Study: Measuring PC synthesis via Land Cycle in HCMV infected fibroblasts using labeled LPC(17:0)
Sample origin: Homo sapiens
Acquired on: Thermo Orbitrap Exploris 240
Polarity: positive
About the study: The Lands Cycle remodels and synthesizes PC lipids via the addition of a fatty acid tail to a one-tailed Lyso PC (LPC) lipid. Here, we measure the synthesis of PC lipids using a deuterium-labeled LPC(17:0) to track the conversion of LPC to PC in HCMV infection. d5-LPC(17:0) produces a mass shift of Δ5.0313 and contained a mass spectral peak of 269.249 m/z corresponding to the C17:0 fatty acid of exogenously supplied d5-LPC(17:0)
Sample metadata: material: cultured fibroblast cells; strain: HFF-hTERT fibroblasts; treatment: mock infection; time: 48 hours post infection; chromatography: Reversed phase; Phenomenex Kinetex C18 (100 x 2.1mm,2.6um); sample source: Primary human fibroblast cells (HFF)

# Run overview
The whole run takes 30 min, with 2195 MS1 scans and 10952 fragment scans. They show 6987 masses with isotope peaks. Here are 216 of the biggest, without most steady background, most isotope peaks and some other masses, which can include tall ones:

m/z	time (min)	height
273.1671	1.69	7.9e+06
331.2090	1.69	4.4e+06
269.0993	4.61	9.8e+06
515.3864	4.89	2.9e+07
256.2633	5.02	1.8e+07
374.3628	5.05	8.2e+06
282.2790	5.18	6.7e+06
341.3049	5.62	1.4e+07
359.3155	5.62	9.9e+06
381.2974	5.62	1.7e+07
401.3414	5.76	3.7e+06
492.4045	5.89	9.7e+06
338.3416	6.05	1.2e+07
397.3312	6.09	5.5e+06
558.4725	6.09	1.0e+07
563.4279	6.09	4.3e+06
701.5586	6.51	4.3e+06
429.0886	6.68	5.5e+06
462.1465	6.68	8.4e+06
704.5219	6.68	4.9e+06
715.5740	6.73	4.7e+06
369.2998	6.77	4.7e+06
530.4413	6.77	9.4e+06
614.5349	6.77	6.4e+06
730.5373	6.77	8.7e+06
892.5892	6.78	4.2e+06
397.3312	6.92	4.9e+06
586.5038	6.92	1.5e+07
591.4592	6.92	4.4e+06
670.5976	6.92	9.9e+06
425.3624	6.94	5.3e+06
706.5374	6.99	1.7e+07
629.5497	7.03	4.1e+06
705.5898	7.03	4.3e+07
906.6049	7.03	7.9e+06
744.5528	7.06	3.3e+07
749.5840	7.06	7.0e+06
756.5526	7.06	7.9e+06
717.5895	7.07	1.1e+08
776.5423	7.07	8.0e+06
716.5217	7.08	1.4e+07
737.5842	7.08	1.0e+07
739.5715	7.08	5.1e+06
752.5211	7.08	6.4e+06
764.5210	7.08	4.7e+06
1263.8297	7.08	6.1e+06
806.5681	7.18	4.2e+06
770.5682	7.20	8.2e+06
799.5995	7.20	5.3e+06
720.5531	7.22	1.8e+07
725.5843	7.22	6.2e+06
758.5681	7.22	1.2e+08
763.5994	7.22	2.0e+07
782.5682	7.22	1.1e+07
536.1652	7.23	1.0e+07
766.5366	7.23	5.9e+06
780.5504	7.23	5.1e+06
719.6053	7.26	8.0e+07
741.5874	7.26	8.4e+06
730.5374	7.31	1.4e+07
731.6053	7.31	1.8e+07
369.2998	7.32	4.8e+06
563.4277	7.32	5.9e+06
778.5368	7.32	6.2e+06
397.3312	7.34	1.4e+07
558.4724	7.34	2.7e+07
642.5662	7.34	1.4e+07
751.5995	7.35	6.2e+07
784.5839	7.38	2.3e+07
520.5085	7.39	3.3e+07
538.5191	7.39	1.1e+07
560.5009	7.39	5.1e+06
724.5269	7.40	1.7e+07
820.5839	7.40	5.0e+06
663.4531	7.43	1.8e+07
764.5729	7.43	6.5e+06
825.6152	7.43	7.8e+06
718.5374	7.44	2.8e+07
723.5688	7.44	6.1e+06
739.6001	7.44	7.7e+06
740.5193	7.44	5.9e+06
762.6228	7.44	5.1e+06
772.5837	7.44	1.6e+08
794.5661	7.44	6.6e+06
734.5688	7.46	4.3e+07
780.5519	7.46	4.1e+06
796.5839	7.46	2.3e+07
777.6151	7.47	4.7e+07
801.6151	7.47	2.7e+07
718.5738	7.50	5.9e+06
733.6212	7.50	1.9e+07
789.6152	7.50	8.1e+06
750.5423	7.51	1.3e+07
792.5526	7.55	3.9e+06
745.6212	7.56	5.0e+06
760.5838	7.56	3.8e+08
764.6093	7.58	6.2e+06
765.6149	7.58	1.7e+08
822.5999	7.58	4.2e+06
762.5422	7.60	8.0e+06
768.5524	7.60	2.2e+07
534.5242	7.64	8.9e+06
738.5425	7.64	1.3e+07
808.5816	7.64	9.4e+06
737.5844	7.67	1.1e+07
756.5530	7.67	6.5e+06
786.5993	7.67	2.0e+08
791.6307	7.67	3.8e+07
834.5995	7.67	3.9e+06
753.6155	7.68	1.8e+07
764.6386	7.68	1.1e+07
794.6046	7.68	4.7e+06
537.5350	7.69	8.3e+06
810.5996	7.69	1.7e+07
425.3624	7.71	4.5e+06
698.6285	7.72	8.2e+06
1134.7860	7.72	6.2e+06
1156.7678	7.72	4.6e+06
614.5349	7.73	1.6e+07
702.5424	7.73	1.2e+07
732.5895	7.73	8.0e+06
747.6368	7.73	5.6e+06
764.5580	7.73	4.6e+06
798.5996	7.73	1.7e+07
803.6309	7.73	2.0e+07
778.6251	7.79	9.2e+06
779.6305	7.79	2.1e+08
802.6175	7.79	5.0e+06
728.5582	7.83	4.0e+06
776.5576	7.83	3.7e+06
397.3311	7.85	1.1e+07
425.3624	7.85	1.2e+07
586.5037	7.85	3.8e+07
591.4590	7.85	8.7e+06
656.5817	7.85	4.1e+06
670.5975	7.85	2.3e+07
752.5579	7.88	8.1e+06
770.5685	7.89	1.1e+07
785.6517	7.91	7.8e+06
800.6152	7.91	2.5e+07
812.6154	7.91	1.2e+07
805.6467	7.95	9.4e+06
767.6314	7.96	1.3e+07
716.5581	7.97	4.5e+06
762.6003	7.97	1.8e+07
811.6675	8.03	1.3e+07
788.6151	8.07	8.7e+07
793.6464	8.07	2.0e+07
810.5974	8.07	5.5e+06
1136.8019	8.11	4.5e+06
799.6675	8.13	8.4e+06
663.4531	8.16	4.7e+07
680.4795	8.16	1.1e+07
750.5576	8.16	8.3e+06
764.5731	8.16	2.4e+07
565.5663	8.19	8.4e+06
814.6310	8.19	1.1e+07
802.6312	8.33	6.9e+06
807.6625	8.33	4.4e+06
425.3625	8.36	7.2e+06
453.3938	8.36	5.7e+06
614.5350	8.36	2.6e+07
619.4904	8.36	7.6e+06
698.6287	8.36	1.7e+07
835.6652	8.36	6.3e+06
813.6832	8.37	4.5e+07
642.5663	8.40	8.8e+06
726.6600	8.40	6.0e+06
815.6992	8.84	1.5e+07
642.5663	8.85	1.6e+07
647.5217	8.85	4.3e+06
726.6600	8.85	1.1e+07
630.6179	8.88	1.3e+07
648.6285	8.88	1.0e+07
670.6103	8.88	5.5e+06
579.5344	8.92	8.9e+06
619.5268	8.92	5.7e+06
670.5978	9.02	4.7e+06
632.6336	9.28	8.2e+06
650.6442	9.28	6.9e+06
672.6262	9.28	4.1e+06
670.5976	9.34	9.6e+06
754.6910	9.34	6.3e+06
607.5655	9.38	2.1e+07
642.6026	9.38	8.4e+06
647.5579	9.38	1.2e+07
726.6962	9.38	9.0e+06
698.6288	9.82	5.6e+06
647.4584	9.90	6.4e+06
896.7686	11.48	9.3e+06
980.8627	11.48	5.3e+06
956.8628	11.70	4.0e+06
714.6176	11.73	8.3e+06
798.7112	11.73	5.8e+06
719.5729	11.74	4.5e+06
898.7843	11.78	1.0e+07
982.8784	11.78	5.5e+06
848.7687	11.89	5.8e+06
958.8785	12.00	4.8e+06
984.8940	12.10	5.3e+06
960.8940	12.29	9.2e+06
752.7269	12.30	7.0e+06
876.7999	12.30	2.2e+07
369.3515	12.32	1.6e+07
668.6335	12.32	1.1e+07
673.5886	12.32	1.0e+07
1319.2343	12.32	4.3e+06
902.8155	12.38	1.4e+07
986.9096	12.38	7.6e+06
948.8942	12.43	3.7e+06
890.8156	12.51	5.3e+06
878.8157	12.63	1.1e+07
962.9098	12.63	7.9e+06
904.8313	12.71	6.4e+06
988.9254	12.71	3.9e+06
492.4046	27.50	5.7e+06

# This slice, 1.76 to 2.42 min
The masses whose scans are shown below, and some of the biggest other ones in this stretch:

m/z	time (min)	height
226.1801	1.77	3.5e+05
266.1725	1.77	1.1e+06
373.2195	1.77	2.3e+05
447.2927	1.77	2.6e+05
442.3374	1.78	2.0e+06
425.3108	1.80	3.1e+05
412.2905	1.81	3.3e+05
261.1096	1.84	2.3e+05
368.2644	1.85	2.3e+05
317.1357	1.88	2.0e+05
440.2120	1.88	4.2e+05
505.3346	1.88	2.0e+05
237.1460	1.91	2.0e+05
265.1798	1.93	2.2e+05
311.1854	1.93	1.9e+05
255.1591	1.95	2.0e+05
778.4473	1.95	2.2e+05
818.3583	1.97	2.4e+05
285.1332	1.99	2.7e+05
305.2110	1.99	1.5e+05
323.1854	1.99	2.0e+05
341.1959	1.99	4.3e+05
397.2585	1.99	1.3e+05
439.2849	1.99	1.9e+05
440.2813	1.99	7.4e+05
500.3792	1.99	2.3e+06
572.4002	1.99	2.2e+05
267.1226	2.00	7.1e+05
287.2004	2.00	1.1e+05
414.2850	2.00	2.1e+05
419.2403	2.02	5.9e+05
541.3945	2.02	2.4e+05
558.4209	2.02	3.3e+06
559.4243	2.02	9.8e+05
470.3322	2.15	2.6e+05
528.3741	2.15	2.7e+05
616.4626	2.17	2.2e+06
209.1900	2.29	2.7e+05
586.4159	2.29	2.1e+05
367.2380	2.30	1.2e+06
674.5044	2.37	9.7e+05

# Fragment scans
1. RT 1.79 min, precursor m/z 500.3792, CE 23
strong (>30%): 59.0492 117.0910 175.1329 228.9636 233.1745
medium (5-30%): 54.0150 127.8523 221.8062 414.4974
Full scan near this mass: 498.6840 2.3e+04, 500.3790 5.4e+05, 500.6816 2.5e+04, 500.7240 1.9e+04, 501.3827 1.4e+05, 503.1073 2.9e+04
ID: Likely PPG (8), CC(O)COC(C)COC(C)COC(C)COC(C)COC(C)COC(C)COC(C)CO (C24H50O9, [M+NH4]+). Likely class: Organooxygen compounds.
Ranked candidates for C24H50O9 [M+NH4]+: PPG (8), CC(O)COC(C)COC(C)COC(C)COC(C)COC(C)COC(C)COC(C)CO 88%; not listed 12%
Fragment ions: 59.0492 C3H7O+; 117.0910 C6H13O2+; 175.1329 C9H19O3+; 233.1745 C12H25O4+

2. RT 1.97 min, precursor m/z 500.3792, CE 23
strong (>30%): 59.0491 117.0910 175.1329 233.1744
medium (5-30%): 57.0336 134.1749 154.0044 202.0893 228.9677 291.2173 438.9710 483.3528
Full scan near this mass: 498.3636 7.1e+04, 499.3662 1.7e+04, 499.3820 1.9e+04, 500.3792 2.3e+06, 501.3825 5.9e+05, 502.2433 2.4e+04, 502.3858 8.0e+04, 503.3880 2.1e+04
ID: Tentatively PPG (8), CC(O)COC(C)COC(C)COC(C)COC(C)COC(C)COC(C)COC(C)CO (C24H50O9, [M+NH4]+). Likely class: Organooxygen compounds.
Ranked candidates for C24H50O9 [M+NH4]+: PPG (8), CC(O)COC(C)COC(C)COC(C)COC(C)COC(C)COC(C)COC(C)CO 69%; CC(O)COC(C)COC(C)COC(C)COCC(C)OCC(C)OCC(C)OCC(C)O 6%; not listed 25%
Fragment ions: 57.0336 C3H5O+; 59.0491 C3H7O+; 117.0910 C6H13O2+; 175.1329 C9H19O3+; 233.1744 C12H25O4+; 483.3528 C24H51O9+

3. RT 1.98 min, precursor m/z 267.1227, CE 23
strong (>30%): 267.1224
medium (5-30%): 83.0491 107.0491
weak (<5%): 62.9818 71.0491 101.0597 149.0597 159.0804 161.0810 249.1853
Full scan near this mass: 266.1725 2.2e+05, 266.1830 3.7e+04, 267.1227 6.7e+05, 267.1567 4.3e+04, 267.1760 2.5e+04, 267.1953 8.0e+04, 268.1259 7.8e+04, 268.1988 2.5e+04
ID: Ion formula C14H19O5+; adduct and structure open.
Fragment ions: 71.0491 C4H7O+; 83.0491 C5H7O+; 101.0597 C5H9O2+; 107.0491 C7H7O+; 149.0597 C9H9O2+; 159.0804 C11H11O+; 161.0810 C7H13O4+; 267.1224 C14H19O5+ precursor

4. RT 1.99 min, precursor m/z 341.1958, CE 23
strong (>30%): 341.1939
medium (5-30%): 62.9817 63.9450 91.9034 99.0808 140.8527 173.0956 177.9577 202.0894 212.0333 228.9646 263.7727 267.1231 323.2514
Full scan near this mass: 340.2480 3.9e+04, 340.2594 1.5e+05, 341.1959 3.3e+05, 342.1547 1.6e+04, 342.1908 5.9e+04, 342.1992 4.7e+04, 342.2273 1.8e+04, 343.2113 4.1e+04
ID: Best ion formula, uncertain: C18H29O6+. This scan alone may not settle the call.

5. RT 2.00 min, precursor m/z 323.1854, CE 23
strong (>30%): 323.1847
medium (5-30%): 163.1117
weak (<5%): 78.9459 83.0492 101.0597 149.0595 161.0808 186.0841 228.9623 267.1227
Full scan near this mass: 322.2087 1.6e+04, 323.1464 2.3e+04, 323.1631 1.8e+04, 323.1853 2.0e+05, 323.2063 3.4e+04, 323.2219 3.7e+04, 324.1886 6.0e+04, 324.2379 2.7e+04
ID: Best ion formula, uncertain: C18H27O5+.
Fragment ions: 83.0492 C5H7O+; 101.0597 C5H9O2+; 149.0595 C9H9O2+; 161.0808 C7H13O4+; 163.1117 C11H15O+; 267.1227 C14H19O5+; 323.1847 C18H27O5+ precursor

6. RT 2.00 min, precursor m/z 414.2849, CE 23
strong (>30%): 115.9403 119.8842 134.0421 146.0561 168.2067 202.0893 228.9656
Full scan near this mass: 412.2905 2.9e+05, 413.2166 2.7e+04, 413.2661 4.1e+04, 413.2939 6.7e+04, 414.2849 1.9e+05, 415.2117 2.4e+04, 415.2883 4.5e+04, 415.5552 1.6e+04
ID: Best ion formula, uncertain: C22H40NO6+. This scan alone may not settle the call. Much of the strong signal is not assigned to this ion.

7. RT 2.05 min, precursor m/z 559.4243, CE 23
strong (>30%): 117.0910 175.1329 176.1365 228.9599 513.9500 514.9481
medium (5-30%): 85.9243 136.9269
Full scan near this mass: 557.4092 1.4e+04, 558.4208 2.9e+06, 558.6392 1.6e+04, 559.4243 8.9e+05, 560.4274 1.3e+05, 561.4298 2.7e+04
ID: Ion formula C27H60NO10+; adduct and structure open. The selected precursor is its M+1 isotope peak.

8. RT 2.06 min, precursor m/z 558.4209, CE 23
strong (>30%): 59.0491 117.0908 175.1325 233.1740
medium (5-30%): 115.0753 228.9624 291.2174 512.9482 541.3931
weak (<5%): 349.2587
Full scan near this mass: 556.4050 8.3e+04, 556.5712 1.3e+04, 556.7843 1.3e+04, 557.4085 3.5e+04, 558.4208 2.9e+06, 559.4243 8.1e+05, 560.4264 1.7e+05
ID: Likely PPG (9), CC(O)COC(C)COC(C)COC(C)COC(C)COC(C)COC(C)COC(C)COC(C)CO (C27H56O10, [M+NH4]+). Likely class: Organooxygen compounds.
Ranked candidates for C27H56O10 [M+NH4]+: PPG (9), CC(O)COC(C)COC(C)COC(C)COC(C)COC(C)COC(C)COC(C)COC(C)CO 86%; not listed 14%
Fragment ions: 59.0491 C3H7O+; 115.0753 C6H11O2+; 117.0908 C6H13O2+; 175.1325 C9H19O3+; 233.1740 C12H25O4+; 291.2174 C15H31O5+; 541.3931 C27H57O10+

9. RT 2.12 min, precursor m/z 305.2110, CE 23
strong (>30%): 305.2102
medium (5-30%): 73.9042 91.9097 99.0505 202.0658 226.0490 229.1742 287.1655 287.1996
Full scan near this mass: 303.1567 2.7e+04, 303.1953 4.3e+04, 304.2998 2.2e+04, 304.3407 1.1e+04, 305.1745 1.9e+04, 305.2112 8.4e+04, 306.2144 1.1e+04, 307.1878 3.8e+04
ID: Likely formula C19H28O3 ([M+H]+, ion C19H29O3+).

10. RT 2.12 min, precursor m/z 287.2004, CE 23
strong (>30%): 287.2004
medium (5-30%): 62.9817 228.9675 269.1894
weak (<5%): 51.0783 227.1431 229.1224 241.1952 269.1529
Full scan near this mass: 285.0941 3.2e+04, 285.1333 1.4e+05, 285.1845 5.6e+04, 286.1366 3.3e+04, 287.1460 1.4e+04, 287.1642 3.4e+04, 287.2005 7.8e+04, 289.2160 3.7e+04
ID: Elutes with scan 9, whose fragments include this mass, so it may be a piece formed before the scan. Going by this scan only: Ion formula C19H27O2+; adduct and structure open.

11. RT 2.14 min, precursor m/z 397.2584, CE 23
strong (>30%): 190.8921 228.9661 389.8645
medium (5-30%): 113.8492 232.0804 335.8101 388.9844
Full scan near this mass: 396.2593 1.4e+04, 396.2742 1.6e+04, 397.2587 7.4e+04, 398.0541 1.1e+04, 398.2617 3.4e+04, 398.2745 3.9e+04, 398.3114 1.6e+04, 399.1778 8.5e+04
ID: Best ion formula, uncertain: C22H37O6+. This scan alone may not settle the call. Much of the strong signal is not assigned to this ion.

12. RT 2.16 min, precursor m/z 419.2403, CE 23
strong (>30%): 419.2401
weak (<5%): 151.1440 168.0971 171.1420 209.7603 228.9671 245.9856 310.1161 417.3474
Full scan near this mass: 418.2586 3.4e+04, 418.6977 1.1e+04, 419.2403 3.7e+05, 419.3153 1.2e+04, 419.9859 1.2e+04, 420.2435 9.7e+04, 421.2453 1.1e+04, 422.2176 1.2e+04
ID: Best ion formula, uncertain: C22H36NaO6+. This ion alone may not settle the call.

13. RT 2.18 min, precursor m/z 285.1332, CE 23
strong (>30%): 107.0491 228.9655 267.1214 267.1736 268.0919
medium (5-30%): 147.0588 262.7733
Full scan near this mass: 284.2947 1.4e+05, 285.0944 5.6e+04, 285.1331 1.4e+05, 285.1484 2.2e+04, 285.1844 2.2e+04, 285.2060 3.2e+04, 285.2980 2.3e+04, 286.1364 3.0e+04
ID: Ion formula C14H21O6+; adduct and structure open. This scan alone may not settle the call. The spectrum may be mixed.

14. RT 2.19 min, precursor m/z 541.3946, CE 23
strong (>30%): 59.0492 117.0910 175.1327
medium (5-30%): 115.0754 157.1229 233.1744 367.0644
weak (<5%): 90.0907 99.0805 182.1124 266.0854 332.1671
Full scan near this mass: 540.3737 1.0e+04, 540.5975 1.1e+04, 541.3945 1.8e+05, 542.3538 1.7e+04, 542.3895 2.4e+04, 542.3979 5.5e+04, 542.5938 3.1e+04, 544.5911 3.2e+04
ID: Appears at about the same time as scan 8, and the two masses fit one molecule, C27H56O10, as [M+NH4]+ there and [M+H]+ here. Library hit: PPG (9); C27H56O10; [M+H]+; C(OC(C)COC(C)COC(C)COC(C)COC(C)COC(C)CO)C(C)OCC(C)OCC(C)O. Class: Organooxygen compounds.
Fragment ions: 59.0492 C3H7O+; 99.0805 C6H11O+; 115.0754 C6H11O2+; 117.0910 C6H13O2+; 175.1327 C9H19O3+; 233.1744 C12H25O4+

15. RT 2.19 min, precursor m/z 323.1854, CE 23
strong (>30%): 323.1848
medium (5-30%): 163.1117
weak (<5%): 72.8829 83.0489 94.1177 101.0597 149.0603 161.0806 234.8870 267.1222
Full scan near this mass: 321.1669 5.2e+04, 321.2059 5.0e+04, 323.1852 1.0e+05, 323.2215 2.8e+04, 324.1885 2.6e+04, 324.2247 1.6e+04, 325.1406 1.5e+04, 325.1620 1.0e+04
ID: Best ion formula, uncertain: C18H27O5+.
Fragment ions: 83.0489 C5H7O+; 101.0597 C5H9O2+; 149.0603 C9H9O2+; 161.0806 C7H13O4+; 163.1117 C11H15O+; 267.1222 C14H19O5+; 323.1848 C18H27O5+ precursor

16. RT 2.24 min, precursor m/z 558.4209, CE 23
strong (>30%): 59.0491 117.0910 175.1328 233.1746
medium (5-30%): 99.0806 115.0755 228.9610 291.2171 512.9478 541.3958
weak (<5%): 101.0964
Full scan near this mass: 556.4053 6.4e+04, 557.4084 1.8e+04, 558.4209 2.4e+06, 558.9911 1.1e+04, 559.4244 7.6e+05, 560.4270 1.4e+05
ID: Likely PPG (9), CC(O)COC(C)COC(C)COC(C)COC(C)COC(C)COC(C)COC(C)COC(C)CO (C27H56O10, [M+NH4]+). Likely class: Organooxygen compounds.
Ranked candidates for C27H56O10 [M+NH4]+: PPG (9), CC(O)COC(C)COC(C)COC(C)COC(C)COC(C)COC(C)COC(C)COC(C)CO 87%; not listed 13%
Fragment ions: 59.0491 C3H7O+; 99.0806 C6H11O+; 101.0964 C6H13O+; 115.0755 C6H11O2+; 117.0910 C6H13O2+; 175.1328 C9H19O3+; 233.1746 C12H25O4+; 291.2171 C15H31O5+; 541.3958 C27H57O10+

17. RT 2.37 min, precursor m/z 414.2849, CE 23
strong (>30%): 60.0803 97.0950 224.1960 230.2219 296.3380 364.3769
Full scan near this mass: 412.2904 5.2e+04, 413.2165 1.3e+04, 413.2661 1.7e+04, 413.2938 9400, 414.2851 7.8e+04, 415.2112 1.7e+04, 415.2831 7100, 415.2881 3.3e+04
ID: Best ion formula, uncertain: C22H40NO6+. This ion alone may not settle the call.

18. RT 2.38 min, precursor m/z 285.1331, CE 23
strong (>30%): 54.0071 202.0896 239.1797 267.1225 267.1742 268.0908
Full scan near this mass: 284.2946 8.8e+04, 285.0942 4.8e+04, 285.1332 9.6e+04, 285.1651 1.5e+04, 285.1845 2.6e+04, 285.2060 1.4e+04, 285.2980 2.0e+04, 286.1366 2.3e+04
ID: Ion formula C14H21O6+; adduct and structure open. This scan alone may not settle the call. The spectrum may be mixed.

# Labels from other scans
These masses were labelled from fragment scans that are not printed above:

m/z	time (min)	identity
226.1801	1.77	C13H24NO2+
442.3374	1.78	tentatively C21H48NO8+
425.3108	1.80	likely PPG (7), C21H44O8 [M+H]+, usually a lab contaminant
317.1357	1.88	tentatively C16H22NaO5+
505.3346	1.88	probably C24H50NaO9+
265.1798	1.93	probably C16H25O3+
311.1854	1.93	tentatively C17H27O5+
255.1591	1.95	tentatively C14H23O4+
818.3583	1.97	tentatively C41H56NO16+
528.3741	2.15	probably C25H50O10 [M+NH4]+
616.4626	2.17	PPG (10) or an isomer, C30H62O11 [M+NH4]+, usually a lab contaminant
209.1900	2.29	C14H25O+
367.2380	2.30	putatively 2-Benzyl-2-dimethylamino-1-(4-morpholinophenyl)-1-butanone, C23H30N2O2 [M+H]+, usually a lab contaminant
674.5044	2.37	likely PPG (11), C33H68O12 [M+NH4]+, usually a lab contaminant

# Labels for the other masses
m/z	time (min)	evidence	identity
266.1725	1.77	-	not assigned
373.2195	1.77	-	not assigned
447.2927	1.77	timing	probably [M+Na]+ of the molecule that gives 425.3108 (likely PPG (7)), usually a lab contaminant
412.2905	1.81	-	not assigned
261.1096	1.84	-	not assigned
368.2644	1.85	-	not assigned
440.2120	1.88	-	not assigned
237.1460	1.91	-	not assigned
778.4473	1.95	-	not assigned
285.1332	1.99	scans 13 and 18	probably C14H21O6+ (the spectrum may be mixed)
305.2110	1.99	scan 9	probably C19H28O3 [M+H]+
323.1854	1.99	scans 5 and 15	tentatively C18H27O5+
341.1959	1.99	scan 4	tentatively C18H29O6+
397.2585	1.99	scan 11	tentatively C22H37O6+ (the spectrum may be mixed)
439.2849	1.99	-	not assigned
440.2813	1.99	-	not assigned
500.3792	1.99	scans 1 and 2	likely PPG (8), C24H50O9 [M+NH4]+, usually a lab contaminant
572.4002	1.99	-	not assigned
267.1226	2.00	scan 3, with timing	C14H19O5+, probably an in-source fragment of the molecule that gives 341.1959 (tentatively C18H29O6+)
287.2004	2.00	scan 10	probably C19H27O2+
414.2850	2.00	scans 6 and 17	tentatively C22H40NO6+ (the spectrum may be mixed)
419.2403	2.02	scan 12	tentatively C22H36NaO6+
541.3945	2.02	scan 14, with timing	probably [M+H]+ of the molecule that gives 558.4209 (likely PPG (9)), usually a lab contaminant
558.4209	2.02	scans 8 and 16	likely PPG (9), C27H56O10 [M+NH4]+, usually a lab contaminant
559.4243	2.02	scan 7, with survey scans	probably an isotope peak of 558.4209
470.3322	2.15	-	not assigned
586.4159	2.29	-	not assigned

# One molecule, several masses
- At 1.80 min, 2 masses probably come from one molecule, likely PPG (7) (C21H44O8), usually a lab contaminant: 425.3108 [M+H]+ and 447.2927 [M+Na]+.
- At 2.02 min, 2 masses probably come from one molecule, likely PPG (9) (C27H56O10), usually a lab contaminant: 558.4209 [M+NH4]+ and 541.3945 [M+H]+.